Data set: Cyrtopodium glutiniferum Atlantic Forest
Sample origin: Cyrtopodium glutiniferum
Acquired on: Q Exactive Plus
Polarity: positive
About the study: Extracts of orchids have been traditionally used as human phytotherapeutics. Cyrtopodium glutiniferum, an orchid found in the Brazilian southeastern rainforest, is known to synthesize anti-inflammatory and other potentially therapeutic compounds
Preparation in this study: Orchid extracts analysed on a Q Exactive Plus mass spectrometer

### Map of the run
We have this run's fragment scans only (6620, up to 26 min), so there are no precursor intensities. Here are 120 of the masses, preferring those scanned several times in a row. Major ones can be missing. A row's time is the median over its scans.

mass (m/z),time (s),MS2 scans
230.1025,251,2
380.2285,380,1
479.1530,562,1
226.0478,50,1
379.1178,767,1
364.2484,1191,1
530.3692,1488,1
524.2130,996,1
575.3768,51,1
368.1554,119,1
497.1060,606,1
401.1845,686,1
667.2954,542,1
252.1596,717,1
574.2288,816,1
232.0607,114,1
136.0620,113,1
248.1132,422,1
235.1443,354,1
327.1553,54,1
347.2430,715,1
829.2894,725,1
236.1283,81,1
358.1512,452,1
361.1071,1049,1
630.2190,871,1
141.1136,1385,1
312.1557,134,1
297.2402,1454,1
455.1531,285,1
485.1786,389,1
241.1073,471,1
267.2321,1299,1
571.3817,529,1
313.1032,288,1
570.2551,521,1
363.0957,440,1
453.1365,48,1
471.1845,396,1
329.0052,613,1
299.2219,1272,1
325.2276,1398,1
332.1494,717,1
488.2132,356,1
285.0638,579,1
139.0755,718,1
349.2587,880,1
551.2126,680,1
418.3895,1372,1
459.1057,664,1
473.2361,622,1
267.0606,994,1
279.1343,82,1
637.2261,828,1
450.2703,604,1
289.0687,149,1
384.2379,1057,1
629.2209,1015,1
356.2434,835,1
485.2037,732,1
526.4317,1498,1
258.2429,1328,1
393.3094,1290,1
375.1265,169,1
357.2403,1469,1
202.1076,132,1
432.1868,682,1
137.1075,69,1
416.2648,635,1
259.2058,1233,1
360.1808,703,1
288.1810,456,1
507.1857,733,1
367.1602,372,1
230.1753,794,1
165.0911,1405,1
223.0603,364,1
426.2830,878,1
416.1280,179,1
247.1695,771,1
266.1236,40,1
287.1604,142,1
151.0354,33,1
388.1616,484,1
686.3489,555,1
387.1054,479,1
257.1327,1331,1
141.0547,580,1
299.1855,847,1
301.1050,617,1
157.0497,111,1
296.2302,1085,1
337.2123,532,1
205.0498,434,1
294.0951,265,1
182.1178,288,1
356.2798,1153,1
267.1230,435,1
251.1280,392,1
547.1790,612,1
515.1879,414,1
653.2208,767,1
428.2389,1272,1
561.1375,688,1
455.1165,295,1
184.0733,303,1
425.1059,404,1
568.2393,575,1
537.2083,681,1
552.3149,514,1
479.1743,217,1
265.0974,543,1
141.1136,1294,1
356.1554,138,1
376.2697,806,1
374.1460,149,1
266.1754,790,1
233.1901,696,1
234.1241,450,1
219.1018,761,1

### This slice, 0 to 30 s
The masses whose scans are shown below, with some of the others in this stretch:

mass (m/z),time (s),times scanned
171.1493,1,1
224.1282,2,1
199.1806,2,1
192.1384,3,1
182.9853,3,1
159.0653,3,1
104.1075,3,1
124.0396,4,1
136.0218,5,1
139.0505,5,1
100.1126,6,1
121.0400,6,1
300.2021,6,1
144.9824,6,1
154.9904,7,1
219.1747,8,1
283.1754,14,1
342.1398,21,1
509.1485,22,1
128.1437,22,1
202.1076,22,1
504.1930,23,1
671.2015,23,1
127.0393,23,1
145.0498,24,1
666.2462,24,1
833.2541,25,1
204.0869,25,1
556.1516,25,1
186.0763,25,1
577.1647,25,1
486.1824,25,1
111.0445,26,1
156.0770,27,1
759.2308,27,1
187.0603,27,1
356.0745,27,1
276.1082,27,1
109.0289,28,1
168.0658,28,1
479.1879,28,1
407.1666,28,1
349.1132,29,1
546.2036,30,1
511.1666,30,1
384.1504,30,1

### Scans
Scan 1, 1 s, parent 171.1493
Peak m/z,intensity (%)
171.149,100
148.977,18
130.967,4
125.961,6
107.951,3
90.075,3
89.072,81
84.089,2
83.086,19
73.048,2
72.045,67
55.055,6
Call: Likely formula C9H18N2O ([M+H]+, ion C9H19N2O+). Estimated probability 0.89.
Ranked candidates for C9H18N2O [M+H]+: 0.28 3-Cyclohexyl-1,1-dimethylurea, CN(C)C(=O)NC1CCCCC1 | 0.72 something else
Assigned peaks: 171.149 precursor | 89.072 C3H9N2O+ (loss of C6H10) | 83.086 C6H11+ (loss of C3H8N2O) | 72.045 C3H6NO+ (loss of C6H13N) | 55.055 C4H7+

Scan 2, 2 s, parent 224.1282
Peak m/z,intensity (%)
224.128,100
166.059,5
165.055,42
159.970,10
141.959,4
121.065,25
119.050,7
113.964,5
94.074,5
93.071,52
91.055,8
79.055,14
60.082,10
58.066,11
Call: Ion formula C12H18NO3+; adduct and structure open. Estimated probability 1.00.
Ranked candidates for C12H18NO3 [M]+: 0.10 tyrosine betaine, C[N+](C)(C)C(Cc1ccc(O)cc1)C(=O)O | 0.05 C[N+](C)(C)CC(OC(=O)O)c1ccccc1 (in silico) | 0.85 something else
Assigned peaks: 224.128 precursor | 165.055 C9H9O3+ (loss of C3H9N) | 121.065 C8H9O+ | 119.050 C8H7O+ | 93.071 C7H9+ | 91.055 C7H7+ | 79.055 C6H7+ | 60.082 C3H10N+ | 58.066 C3H8N+

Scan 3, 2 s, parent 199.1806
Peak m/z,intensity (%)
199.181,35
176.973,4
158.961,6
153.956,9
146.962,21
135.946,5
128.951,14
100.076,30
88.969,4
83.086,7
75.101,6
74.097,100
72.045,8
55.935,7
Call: Likely formula C11H22N2O ([M+H]+, ion C11H23N2O+). Estimated probability 0.95. Class: Organic carbonic acids and derivatives.
Ranked candidates for C11H22N2O [M+H]+: 0.45 3-cyclohexyl-1,1-diethylurea, CCN(CC)C(=O)NC1CCCCC1 | 0.55 something else
Assigned peaks: 199.181 precursor | 100.076 C5H10NO+ (loss of C6H13N) | 83.086 C6H11+ | 74.097 C4H12N+ | 72.045 C3H6NO+

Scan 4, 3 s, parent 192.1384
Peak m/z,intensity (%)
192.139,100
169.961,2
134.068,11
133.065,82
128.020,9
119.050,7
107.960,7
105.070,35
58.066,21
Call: Ion formula C12H18NO+; adduct and structure open. Estimated probability 0.91.
Assigned peaks: 192.139 precursor | 133.065 C9H9O+ (loss of C3H9N) | 119.050 C8H7O+ (loss of C4H11N) | 105.070 C8H9+ (loss of C4H9NO) | 58.066 C3H8N+

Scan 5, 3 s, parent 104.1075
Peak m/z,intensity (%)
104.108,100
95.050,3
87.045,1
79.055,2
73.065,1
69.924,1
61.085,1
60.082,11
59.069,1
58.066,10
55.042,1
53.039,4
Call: Likely Choline, C[N+](C)(C)CCO (C5H14NO, [M]+). Estimated probability 0.87. Class: Organonitrogen compounds.
Ranked candidates for C5H14NO [M]+: 0.87 Choline, C[N+](C)(C)CCO | 0.13 something else
Assigned peaks: 104.108 precursor | 73.065 C4H9O+ (loss of CH5N) | 60.082 C3H10N+ protonated trimethylamine | 58.066 C3H8N+ dimethyliminium | 53.039 C4H5+

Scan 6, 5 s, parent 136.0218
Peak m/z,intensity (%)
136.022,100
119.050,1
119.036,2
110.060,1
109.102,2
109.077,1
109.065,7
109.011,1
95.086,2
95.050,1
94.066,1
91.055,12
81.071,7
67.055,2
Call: Tentative composition C7H6NS+. This spectrum alone may not be enough to confirm it.

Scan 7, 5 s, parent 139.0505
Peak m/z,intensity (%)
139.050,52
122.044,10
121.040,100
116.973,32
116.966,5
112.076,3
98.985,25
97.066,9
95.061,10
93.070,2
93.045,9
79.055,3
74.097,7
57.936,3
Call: Tentative composition C6H7N2O2+. This spectrum alone may not be enough to confirm it. Estimated probability 0.77.
Ranked candidates for C6H6N2O2 [M+H]+: 0.12 2-aminonicotinic acid, Nc1ncccc1C(=O)O | 0.07 Urocanic acid, O=C(O)C=Cc1cnc[nH]1 | 0.06 4-aminonicotinic acid, Nc1ccncc1C(=O)O | 0.75 something else
Assigned peaks: 139.050 precursor | 121.040 C6H5N2O+ (loss of H2O) | 95.061 C5H7N2+ (loss of CO2) | 93.045 C5H5N2+ (loss of CH2O2)

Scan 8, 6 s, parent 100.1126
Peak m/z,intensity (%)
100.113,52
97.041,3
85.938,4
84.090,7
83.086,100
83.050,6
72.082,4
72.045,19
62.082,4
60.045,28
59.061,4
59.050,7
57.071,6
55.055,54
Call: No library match. No formula scored well. Neutral losses: NH3 to 83.086, C2H7N to 55.055. Fragments with one fitting formula: 83.086 C6H11+.

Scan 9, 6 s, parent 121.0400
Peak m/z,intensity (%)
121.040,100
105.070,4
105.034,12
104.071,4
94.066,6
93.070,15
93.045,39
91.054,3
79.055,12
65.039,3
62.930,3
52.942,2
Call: Tentative composition C6H5N2O+. This spectrum alone may not be enough to confirm it.

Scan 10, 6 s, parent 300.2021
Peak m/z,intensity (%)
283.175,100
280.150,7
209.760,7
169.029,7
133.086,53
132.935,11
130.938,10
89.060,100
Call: [M+NH4]+ of C12H26O7: Hexaethylene glycol, OCCOCCOCCOCCOCCOCCO, or an isomer much like it. Estimated probability 0.91.
Ranked candidates for C12H26O7 [M+NH4]+: 0.46 Hexaethylene glycol, OCCOCCOCCOCCOCCOCCO | 0.54 something else
Assigned peaks: 283.175 C12H27O7+ (loss of NH3) | 133.086 C6H13O3+ | 89.060 C4H9O2+

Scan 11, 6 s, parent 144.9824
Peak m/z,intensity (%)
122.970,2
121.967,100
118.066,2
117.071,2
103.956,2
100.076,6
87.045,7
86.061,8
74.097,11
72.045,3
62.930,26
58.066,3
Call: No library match. No formula scored well.

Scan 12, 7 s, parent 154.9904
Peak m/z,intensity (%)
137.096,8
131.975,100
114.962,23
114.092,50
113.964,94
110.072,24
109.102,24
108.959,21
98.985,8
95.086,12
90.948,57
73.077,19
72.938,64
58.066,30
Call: Reads as inorganic or metal-containing ion. Estimated probability 0.80.

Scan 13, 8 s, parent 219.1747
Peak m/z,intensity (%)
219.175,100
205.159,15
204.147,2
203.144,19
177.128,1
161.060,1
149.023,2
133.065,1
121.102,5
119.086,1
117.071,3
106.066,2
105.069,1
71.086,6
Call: Ion formula C15H23O+; adduct and structure open. Estimated probability 0.99.
Assigned peaks: 219.175 precursor | 205.159 C14H21O+ (loss of CH2) | 203.144 C14H19O+ (loss of CH4) | 177.128 C12H17O+ (loss of C3H6) | 133.065 C9H9O+ (loss of C6H14) | 121.102 C9H13+ (loss of C6H10O) | 119.086 C9H11+ | 117.071 C9H9+ | 105.069 C8H9+ | 71.086 C5H11+

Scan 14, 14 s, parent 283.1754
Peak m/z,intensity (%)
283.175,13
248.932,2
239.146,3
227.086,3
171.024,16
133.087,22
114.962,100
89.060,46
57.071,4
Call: Ion formula C12H27O7+; adduct and structure open. Some main peaks are unassigned, so the spectrum may be mixed.

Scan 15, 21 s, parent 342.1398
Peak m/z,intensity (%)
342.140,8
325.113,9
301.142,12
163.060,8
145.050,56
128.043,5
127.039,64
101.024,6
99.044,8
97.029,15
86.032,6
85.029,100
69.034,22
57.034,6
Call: Likely formula C12H20O10 ([M+NH4]+, ion C12H24NO10+). Estimated probability 0.97.
Ranked candidates for C12H20O10 [M+NH4]+: 0.11 bis-fructose 2',1:2,1'-dianhydride, OCC1OC2(COC3(CO2)OC(CO)C(O)C3O)C(O)C1O | 0.10 OCC1OC(O)C(O)C(O)C1OC1OC2COC(C2O)C1O | 0.10 OCC1OC2OCC3(OCC(O)C(O)C3O)OC2C(O)C1O | 0.10 OCC1OC2OC3C(OC(CO)C(O)C3O)OC2C(O)C1O | 0.09 OCC1OC2OCC3(OC(CO)C(O)C3O)OC2C(O)C1O | 0.50 something else
Assigned peaks: 342.140 precursor | 163.060 C6H11O5+ | 145.050 C6H9O4+ | 127.039 C6H7O3+ | 101.024 C4H5O3+ | 99.044 C5H7O2+ | 97.029 C5H5O2+ | 85.029 C4H5O2+ | 69.034 C4H5O+ | 57.034 C3H5O+

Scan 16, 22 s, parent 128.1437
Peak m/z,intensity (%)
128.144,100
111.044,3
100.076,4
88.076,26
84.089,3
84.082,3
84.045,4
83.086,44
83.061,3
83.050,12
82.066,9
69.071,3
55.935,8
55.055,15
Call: Ion formula C8H18N+; adduct and structure open. Estimated probability 0.98.
Assigned peaks: 128.144 precursor | 84.082 C5H10N+ (loss of C3H8) | 83.086 C6H11+ (loss of C2H7N) | 69.071 C5H9+ (loss of C3H9N) | 55.055 C4H7+ (loss of C4H11N)

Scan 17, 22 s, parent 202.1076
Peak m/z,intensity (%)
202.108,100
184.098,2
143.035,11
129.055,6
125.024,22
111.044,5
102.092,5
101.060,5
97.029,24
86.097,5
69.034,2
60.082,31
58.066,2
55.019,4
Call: Ion formula C9H16NO4+; adduct and structure open. Estimated probability 1.00.
Assigned peaks: 202.108 precursor | 184.098 C9H14NO3+ (loss of H2O) | 143.035 C6H7O4+ (loss of C3H9N) | 129.055 C6H9O3+ (loss of C3H7NO) | 125.024 C6H5O3+ | 111.044 C6H7O2+ (loss of C3H9NO2) | 102.092 C5H12NO+ | 101.060 C5H9O2+ | 97.029 C5H5O2+ | 86.097 C5H12N+ | 69.034 C4H5O+ | 60.082 C3H10N+ | 58.066 C3H8N+ | 55.019 C3H3O+

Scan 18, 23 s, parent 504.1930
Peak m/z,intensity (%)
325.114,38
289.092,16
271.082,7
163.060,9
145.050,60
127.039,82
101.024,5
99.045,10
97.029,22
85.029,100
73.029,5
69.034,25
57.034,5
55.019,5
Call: Likely formula C18H30O15 ([M+NH4]+, ion C18H34NO15+). Estimated probability 0.98. Class: Organooxygen compounds.
Assigned peaks: 325.114 C12H21O10+ | 271.082 C12H15O7+ | 163.060 C6H11O5+ | 145.050 C6H9O4+ | 127.039 C6H7O3+ | 101.024 C4H5O3+ | 99.045 C5H7O2+ | 97.029 C5H5O2+ | 85.029 C4H5O2+ | 73.029 C3H5O2+ | 69.034 C4H5O+ | 57.034 C3H5O+ | 55.019 C3H3O+

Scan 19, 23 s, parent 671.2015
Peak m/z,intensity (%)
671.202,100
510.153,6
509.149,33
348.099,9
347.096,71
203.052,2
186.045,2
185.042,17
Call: Elutes with scan 15, and together they fit one molecule, C12H20O10, as [M+NH4]+ there and [2M+Na]+ here. That would make the ion C24H40NaO20+.
Assigned peaks: 671.202 precursor | 509.149 C18H30NaO15+ | 347.096 C12H20NaO10+ | 185.042 C6H10NaO5+

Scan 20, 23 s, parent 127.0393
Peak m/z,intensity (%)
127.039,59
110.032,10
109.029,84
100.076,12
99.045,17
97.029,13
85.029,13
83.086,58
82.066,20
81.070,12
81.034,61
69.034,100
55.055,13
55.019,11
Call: Ion formula C6H7O3+; adduct and structure open. Possibly formed in the source. Estimated probability 0.98.
Assigned peaks: 127.039 precursor | 109.029 C6H5O2+ (loss of H2O) | 99.045 C5H7O2+ (loss of CO) | 97.029 C5H5O2+ (loss of CH2O) | 85.029 C4H5O2+ (loss of C2H2O) | 81.034 C5H5O+ (loss of CH2O2) | 69.034 C4H5O+ (loss of C2H2O2) | 55.055 C4H7+ (loss of C2O3) | 55.019 C3H3O+ (loss of C3H4O2)

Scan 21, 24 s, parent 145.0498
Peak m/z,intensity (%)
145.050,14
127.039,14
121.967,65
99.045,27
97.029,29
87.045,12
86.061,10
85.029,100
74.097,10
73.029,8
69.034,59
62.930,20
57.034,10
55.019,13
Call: Ion formula C6H9O4+; adduct and structure open. Possibly formed in the source. Estimated probability 1.00.
Assigned peaks: 145.050 precursor | 127.039 C6H7O3+ (loss of H2O) | 99.045 C5H7O2+ (loss of CH2O2) | 97.029 C5H5O2+ (loss of CH4O2) | 87.045 C4H7O2+ (loss of C2H2O2) | 85.029 C4H5O2+ (loss of C2H4O2) | 73.029 C3H5O2+ (loss of C3H4O2) | 69.034 C4H5O+ (loss of C2H4O3) | 57.034 C3H5O+ (loss of C3H4O3) | 55.019 C3H3O+ (loss of C3H6O3)

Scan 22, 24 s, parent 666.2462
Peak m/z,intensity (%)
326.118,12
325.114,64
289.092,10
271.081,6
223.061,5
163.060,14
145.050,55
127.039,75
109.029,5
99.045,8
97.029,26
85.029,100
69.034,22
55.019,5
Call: Comes out with scan 15, and together they fit one molecule, C12H20O10, as [M+NH4]+ there and [2M+NH4]+ here. That would make the ion C24H44NO20+.
Assigned peaks: 325.114 C12H21O10+ | 289.092 C12H17O8+ | 223.061 C11H11O5+ | 163.060 C6H11O5+ | 145.050 C6H9O4+ | 127.039 C6H7O3+ | 109.029 C6H5O2+ | 99.045 C5H7O2+ | 97.029 C5H5O2+ | 85.029 C4H5O2+ | 69.034 C4H5O+ | 55.019 C3H3O+

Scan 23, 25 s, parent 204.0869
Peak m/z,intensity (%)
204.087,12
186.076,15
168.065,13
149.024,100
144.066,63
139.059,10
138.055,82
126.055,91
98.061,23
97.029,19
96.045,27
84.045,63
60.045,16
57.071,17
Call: Ion formula C8H14NO5+; adduct and structure open. Estimated probability 1.00.
Assigned peaks: 204.087 precursor | 186.076 C8H12NO4+ (loss of H2O) | 168.065 C8H10NO3+ (loss of 2 H2O) | 144.066 C6H10NO3+ (loss of C2H4O2) | 138.055 C7H8NO2+ | 126.055 C6H8NO2+ (loss of C2H6O3) | 98.061 C5H8NO+ | 97.029 C5H5O2+ | 96.045 C5H6NO+ | 84.045 C4H6NO+ | 60.045 C2H6NO+ | 57.071 C4H9+

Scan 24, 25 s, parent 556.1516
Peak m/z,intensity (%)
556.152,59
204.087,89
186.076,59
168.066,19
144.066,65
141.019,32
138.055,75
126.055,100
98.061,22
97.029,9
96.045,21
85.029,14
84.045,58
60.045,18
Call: Ion formula C20H30NO17+; adduct and structure open. Estimated probability 0.97. Class: Organooxygen compounds.
Assigned peaks: 556.152 precursor | 204.087 C8H14NO5+ | 186.076 C8H12NO4+ | 168.066 C8H10NO3+ | 144.066 C6H10NO3+ | 141.019 C6H5O4+ | 138.055 C7H8NO2+ | 126.055 C6H8NO2+ | 98.061 C5H8NO+ | 97.029 C5H5O2+ | 96.045 C5H6NO+ | 85.029 C4H5O2+ | 84.045 C4H6NO+ | 60.045 C2H6NO+

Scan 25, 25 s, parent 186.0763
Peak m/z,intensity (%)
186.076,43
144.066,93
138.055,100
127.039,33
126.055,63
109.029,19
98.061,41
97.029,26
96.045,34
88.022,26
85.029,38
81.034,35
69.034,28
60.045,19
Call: Ion formula C8H12NO4+; adduct and structure open. Estimated probability 1.00. Class: Organooxygen compounds.
Assigned peaks: 186.076 precursor | 144.066 C6H10NO3+ (loss of C2H2O) | 138.055 C7H8NO2+ (loss of CH4O2) | 127.039 C6H7O3+ (loss of C2H5NO) | 126.055 C6H8NO2+ (loss of C2H4O2) | 109.029 C6H5O2+ (loss of C2H7NO2) | 98.061 C5H8NO+ (loss of C3H4O3) | 97.029 C5H5O2+ (loss of C3H7NO2) | 96.045 C5H6NO+ (loss of C3H6O3) | 85.029 C4H5O2+ | 81.034 C5H5O+ | 69.034 C4H5O+ | 60.045 C2H6NO+

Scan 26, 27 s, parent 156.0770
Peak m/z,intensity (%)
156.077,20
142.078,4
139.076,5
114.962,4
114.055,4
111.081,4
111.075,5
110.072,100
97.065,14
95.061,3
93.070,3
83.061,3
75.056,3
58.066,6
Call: Likely histidine, NC(Cc1c[nH]cn1)C(=O)O (C6H9N3O2, [M+H]+). Estimated probability 0.76. Class: Carboxylic acids and derivatives.
Ranked candidates for C6H9N3O2 [M+H]+: 0.76 histidine, NC(Cc1c[nH]cn1)C(=O)O | 0.04 2-(2-amino-1H-imidazol-5-yl)propanoic acid, CC(C(=O)O)c1cnc(N)[nH]1 | 0.20 something else
Assigned peaks: 156.077 precursor | 110.072 C5H8N3+ histidine immonium | 58.066 C3H8N+ (loss of C3H2N2O2)

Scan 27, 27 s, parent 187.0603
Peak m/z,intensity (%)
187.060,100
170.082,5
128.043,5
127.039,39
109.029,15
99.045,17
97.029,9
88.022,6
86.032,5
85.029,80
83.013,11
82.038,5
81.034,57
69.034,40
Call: Ion formula C8H11O5+; adduct and structure open. Estimated probability 1.00.
Ranked candidates: 0.15 CC(=O)OC1C2OCC(O2)C(O)C1O as [M+H-H2O]+ | 0.12 CC(=O)OC1C(O)C2COC(O2)C1O as [M+H-H2O]+ | 0.03 CC(=O)OC1C2OCC(O2)C2OC21 as [M+H]+ | 0.70 something else
Assigned peaks: 187.060 precursor | 127.039 C6H7O3+ (loss of C2H4O2) | 109.029 C6H5O2+ (loss of C2H6O3) | 99.045 C5H7O2+ (loss of C3H4O3) | 97.029 C5H5O2+ (loss of C3H6O3) | 85.029 C4H5O2+ | 83.013 C4H3O2+ | 81.034 C5H5O+ | 69.034 C4H5O+

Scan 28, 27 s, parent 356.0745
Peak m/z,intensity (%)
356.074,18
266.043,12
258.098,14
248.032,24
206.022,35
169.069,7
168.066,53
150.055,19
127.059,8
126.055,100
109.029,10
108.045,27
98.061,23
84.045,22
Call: Ion formula C11H19NO10P+; adduct and structure open. Estimated probability 0.91. Class: Organooxygen compounds.
Assigned peaks: 356.074 precursor | 266.043 C8H13NO7P+ (loss of C3H6O3) | 258.098 C11H16NO6+ (loss of H3PO4) | 248.032 C8H11NO6P+ | 206.022 C6H9NO5P+ | 168.066 C8H10NO3+ | 150.055 C8H8NO2+ | 126.055 C6H8NO2+ | 109.029 C6H5O2+ | 108.045 C6H6NO+ | 98.061 C5H8NO+ | 84.045 C4H6NO+

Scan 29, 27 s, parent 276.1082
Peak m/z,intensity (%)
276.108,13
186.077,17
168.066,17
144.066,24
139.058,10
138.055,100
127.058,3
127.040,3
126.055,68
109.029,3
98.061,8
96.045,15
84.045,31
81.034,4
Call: Ion formula C11H18NO7+; adduct and structure open. Estimated probability 1.00. Class: Organooxygen compounds.
Assigned peaks: 276.108 precursor | 186.077 C8H12NO4+ (loss of C3H6O3) | 168.066 C8H10NO3+ | 144.066 C6H10NO3+ | 138.055 C7H8NO2+ | 126.055 C6H8NO2+ | 98.061 C5H8NO+ | 96.045 C5H6NO+ | 84.045 C4H6NO+

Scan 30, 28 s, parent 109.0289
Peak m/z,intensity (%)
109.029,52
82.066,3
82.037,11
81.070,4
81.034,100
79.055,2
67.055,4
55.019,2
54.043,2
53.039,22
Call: Ion formula C6H5O2+; adduct and structure open. Possibly formed in the source. Estimated probability 1.00.
Assigned peaks: 109.029 precursor | 81.034 C5H5O+ (loss of CO) | 53.039 C4H5+ (loss of C2O2)

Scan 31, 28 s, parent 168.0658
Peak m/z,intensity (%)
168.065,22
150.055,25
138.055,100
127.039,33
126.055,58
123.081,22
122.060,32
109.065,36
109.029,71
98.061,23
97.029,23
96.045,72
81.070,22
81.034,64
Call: Ion formula C8H10NO3+; adduct and structure open. Possibly formed in the source. Estimated probability 0.99.
Assigned peaks: 168.065 precursor | 150.055 C8H8NO2+ (loss of H2O) | 138.055 C7H8NO2+ (loss of CH2O) | 127.039 C6H7O3+ (loss of C2H3N) | 126.055 C6H8NO2+ (loss of C2H2O) | 122.060 C7H8NO+ (loss of CH2O2) | 109.065 C7H9O+ (loss of CHNO2) | 109.029 C6H5O2+ (loss of C2H5NO) | 98.061 C5H8NO+ (loss of C3H2O2) | 97.029 C5H5O2+ (loss of C3H5NO) | 96.045 C5H6NO+ (loss of C3H4O2) | 81.070 C6H9+ (loss of C2HNO3) | 81.034 C5H5O+ (loss of C3H5NO2)

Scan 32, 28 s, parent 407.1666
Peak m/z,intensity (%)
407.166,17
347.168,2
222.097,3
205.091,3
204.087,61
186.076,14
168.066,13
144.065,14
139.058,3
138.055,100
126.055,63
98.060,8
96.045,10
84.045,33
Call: Ion formula C16H27N2O10+; adduct and structure open. Estimated probability 1.00. Class: Organooxygen compounds.
Assigned peaks: 407.166 precursor | 204.087 C8H14NO5+ | 186.076 C8H12NO4+ | 168.066 C8H10NO3+ | 144.065 C6H10NO3+ | 138.055 C7H8NO2+ | 126.055 C6H8NO2+ | 98.060 C5H8NO+ | 96.045 C5H6NO+ | 84.045 C4H6NO+

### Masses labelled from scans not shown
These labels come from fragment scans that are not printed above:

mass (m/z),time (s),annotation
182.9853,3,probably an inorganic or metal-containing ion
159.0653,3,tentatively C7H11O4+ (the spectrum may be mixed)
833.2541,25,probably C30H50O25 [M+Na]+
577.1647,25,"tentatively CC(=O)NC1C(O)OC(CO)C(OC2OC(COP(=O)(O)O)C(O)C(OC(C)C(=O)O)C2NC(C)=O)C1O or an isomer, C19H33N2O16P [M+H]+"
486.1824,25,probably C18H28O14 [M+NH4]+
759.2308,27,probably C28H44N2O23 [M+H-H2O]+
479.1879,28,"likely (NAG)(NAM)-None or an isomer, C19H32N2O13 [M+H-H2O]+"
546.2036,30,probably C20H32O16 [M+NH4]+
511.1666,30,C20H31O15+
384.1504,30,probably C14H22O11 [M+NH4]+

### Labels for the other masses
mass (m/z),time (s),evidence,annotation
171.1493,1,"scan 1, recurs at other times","probably C9H18N2O [M+H]+ (perhaps background, or a peak's tail)"
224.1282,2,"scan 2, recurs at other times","C12H18NO3+ (perhaps background, or a peak's tail)"
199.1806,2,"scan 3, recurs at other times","probably C11H22N2O [M+H]+ (perhaps background, or a peak's tail)"
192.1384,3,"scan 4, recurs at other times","C12H18NO+ (perhaps background, or a peak's tail)"
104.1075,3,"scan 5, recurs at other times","likely Choline, C5H14NO [M]+ (perhaps background, or a peak's tail)"
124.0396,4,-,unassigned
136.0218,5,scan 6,tentatively C7H6NS+
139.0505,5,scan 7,tentatively C6H7N2O2+
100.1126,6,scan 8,unassigned
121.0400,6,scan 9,tentatively C6H5N2O+
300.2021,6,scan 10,"Hexaethylene glycol or an isomer, C12H26O7 [M+NH4]+, usually a lab contaminant"
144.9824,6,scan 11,unassigned
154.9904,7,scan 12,probably an inorganic or metal-containing ion
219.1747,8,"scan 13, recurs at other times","C15H23O+ (perhaps background, or a peak's tail)"
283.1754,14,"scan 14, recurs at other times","probably C12H27O7+ (the spectrum may be mixed) (perhaps background, or a peak's tail)"
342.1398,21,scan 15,probably C12H20O10 [M+NH4]+
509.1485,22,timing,probably [M+Na]+ of the molecule that gives 504.1930 (C18H30O15)
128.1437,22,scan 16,C8H18N+
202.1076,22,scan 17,C9H16NO4+
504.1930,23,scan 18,probably C18H30O15 [M+NH4]+
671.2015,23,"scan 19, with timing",probably [2M+Na]+ of the molecule that gives 342.1398 (C12H20O10)
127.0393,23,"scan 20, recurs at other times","C6H7O3+ (perhaps background, or a peak's tail)"
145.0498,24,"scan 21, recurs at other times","C6H9O4+ (perhaps background, or a peak's tail)"
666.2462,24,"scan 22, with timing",probably [2M+NH4]+ of the molecule that gives 342.1398 (C12H20O10)
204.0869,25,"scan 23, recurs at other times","C8H14NO5+ (perhaps background, or a peak's tail)"
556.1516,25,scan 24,C20H30NO17+
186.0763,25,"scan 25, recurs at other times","C8H12NO4+ (perhaps background, or a peak's tail)"
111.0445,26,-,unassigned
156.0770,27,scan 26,"likely histidine, C6H9N3O2 [M+H]+"
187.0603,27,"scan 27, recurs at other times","C8H11O5+ (perhaps background, or a peak's tail)"
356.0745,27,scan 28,C11H19NO10P+
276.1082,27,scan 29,C11H18NO7+
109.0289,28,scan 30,C6H5O2+
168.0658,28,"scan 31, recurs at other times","C8H10NO3+ (perhaps background, or a peak's tail)"
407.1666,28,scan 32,C16H27N2O10+
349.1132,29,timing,probably [M+H-H2O]+ of the molecule that gives 384.1504 (C14H22O11)

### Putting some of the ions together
- At 21 s, 3 masses probably come from one molecule, C12H20O10: 342.1398 [M+NH4]+, 671.2015 [2M+Na]+ and 666.2462 [2M+NH4]+.
- At 23 s, 2 masses probably come from one molecule, C18H30O15: 504.1930 [M+NH4]+ and 509.1485 [M+Na]+.
- At 30 s, 2 masses probably come from one molecule, C14H22O11: 384.1504 [M+NH4]+ and 349.1132 [M+H-H2O]+.